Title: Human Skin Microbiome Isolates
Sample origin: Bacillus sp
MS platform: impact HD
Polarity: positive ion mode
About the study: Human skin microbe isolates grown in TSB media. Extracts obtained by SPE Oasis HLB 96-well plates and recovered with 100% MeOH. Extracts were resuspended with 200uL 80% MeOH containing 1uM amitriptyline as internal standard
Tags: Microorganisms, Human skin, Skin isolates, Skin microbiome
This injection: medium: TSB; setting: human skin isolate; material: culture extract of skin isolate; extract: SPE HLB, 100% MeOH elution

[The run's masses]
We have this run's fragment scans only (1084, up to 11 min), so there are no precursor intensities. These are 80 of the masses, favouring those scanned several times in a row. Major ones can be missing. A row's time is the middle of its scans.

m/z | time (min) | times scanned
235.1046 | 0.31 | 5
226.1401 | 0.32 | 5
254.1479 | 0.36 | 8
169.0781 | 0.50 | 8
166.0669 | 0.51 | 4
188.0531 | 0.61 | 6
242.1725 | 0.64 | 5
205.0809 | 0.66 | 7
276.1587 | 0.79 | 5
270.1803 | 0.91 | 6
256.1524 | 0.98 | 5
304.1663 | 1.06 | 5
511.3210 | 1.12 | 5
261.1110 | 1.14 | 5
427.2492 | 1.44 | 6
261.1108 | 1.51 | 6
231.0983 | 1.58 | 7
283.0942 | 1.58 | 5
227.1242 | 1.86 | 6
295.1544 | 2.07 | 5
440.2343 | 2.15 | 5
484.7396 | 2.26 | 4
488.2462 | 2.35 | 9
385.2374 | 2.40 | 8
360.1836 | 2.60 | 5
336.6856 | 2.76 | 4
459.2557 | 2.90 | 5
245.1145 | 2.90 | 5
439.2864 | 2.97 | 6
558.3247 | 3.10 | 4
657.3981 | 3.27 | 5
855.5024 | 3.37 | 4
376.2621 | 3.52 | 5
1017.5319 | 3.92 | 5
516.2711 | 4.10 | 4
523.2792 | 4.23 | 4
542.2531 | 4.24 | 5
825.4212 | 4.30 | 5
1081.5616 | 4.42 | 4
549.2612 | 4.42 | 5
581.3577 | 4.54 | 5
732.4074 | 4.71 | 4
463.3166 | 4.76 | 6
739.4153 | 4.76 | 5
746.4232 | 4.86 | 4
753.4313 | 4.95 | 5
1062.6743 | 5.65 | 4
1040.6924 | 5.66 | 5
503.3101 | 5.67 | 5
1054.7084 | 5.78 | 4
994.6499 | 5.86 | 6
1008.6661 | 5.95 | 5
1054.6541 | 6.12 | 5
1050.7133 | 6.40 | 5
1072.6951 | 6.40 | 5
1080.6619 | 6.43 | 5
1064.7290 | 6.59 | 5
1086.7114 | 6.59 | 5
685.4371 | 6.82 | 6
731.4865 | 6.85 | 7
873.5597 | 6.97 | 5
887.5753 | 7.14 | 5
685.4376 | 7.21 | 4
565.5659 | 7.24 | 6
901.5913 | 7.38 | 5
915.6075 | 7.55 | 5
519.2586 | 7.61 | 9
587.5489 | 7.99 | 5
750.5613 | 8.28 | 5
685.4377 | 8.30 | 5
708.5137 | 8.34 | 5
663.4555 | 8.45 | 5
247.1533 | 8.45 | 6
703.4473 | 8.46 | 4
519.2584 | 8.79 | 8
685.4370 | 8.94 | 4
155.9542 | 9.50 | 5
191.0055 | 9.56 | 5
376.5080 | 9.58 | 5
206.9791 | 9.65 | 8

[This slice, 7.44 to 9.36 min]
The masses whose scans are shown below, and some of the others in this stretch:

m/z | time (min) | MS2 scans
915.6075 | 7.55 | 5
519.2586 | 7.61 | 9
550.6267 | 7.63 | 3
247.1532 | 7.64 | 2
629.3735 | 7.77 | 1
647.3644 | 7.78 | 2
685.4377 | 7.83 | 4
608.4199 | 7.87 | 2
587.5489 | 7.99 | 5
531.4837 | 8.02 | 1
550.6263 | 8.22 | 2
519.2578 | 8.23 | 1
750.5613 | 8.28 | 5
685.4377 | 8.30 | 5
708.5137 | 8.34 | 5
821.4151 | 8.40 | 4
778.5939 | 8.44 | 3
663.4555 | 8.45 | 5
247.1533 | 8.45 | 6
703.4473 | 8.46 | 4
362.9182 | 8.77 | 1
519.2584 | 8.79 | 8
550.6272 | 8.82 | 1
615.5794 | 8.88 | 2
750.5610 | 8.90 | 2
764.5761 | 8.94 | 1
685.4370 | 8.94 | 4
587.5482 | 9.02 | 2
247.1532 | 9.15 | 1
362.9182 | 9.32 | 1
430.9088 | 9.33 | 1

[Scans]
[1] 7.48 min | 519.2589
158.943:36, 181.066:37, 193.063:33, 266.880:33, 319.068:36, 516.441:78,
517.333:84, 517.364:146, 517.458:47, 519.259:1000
Ion formula probably C27H34F3N4O3+. A better scan would help confirm this.

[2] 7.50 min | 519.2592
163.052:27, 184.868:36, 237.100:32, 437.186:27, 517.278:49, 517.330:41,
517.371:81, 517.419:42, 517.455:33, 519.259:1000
Ion formula probably C27H34F3N4O3+. A better scan would help confirm this.

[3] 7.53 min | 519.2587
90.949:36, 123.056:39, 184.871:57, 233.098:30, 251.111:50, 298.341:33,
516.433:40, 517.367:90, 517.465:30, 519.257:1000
Ion formula probably C27H34F3N4O3+. A better scan would help confirm this.

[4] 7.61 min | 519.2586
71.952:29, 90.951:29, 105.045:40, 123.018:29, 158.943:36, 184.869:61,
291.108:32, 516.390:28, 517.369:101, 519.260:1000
Ion formula probably C27H34F3N4O3+. A better scan would help confirm this.

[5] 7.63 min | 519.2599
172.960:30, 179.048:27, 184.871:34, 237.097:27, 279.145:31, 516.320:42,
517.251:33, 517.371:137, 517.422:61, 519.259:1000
Ion formula probably C27H34F3N4O3+. A better scan would help confirm this.

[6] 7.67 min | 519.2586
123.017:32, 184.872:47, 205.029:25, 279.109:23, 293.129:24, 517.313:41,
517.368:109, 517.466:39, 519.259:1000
Ion formula probably C27H34F3N4O3+. A better scan would help confirm this.

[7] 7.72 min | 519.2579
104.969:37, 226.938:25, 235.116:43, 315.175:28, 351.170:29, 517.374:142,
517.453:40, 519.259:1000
Ion formula probably C27H34F3N4O3+. A better scan would help confirm this.

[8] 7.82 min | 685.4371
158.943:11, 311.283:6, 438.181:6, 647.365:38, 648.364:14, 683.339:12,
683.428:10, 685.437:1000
Ion formula C42H63NaO4P+; adduct and structure open. This ion alone may not settle the call.

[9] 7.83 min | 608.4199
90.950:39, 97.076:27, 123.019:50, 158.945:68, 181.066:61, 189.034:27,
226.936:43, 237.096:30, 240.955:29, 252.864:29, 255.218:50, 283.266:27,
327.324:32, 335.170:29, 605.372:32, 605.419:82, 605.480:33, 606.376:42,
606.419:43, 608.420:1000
Ion formula probably C31H64NO6P2+. A better scan would help confirm this.

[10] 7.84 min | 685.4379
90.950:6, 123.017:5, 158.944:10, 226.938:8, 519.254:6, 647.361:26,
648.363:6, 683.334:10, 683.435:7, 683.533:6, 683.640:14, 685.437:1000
Ion formula C42H63NaO4P+; adduct and structure open. This ion alone may not settle the call.

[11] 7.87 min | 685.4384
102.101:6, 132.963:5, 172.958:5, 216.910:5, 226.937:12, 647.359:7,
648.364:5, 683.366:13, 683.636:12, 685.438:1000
Ion formula C42H63NaO4P+; adduct and structure open. This ion alone may not settle the call.

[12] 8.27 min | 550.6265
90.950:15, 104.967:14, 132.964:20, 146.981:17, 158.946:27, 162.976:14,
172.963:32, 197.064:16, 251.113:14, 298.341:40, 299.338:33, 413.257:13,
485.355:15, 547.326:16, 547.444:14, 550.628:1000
Likely inorganic or metal-containing ion. A better scan would help confirm this. (p = 0.78)

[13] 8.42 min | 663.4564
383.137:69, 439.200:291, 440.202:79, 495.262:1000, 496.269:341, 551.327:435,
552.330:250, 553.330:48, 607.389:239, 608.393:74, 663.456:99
Ion formula C42H64O4P+; adduct and structure open. A better scan would help confirm this.

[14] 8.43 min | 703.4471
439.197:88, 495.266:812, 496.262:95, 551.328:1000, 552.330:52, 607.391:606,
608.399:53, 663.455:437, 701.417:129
Ion formula probably C42H65NaO5P+. (p = 0.87).
Peak assignments: 495.266: C30H40O4P+; 551.328: C34H48O4P+ (loss of C8H17NaO); 663.455: C42H64O4P+ (loss of HNaO)

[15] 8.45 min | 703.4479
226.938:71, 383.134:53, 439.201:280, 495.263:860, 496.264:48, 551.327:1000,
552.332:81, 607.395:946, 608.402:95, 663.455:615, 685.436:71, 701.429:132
Ion formula probably C42H65NaO5P+. (p = 0.87).
Peak assignments: 439.201: C24H33NaO4P+; 495.263: C28H41NaO4P+; 663.455: C42H64O4P+ (loss of HNaO); 685.436: C42H63NaO4P+ (loss of H2O)

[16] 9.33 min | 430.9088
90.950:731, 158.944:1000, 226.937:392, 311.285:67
Likely inorganic or metal-containing ion. (p = 0.80)

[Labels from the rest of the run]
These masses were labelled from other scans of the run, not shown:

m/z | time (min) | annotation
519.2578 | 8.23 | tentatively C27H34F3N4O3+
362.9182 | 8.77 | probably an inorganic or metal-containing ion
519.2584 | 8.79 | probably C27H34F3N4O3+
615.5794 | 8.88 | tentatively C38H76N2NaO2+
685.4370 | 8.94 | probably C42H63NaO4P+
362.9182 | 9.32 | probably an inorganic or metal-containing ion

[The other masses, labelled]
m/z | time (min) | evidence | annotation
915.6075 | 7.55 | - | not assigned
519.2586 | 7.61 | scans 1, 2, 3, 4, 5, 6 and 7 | tentatively C27H34F3N4O3+
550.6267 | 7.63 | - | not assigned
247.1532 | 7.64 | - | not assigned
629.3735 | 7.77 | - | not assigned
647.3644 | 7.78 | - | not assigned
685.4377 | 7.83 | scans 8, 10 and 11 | probably C42H63NaO4P+
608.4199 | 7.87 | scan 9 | tentatively C31H64NO6P2+
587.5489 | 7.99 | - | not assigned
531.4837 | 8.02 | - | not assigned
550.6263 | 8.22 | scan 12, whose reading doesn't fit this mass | not assigned
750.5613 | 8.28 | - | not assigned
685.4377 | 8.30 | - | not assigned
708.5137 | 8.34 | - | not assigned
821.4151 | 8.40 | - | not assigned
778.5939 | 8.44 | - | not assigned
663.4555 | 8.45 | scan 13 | probably C42H64O4P+
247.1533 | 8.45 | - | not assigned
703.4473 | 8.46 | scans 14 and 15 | tentatively C42H65NaO5P+
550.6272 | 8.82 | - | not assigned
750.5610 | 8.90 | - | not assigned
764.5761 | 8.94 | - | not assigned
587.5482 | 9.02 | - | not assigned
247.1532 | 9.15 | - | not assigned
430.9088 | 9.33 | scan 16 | probably an inorganic or metal-containing ion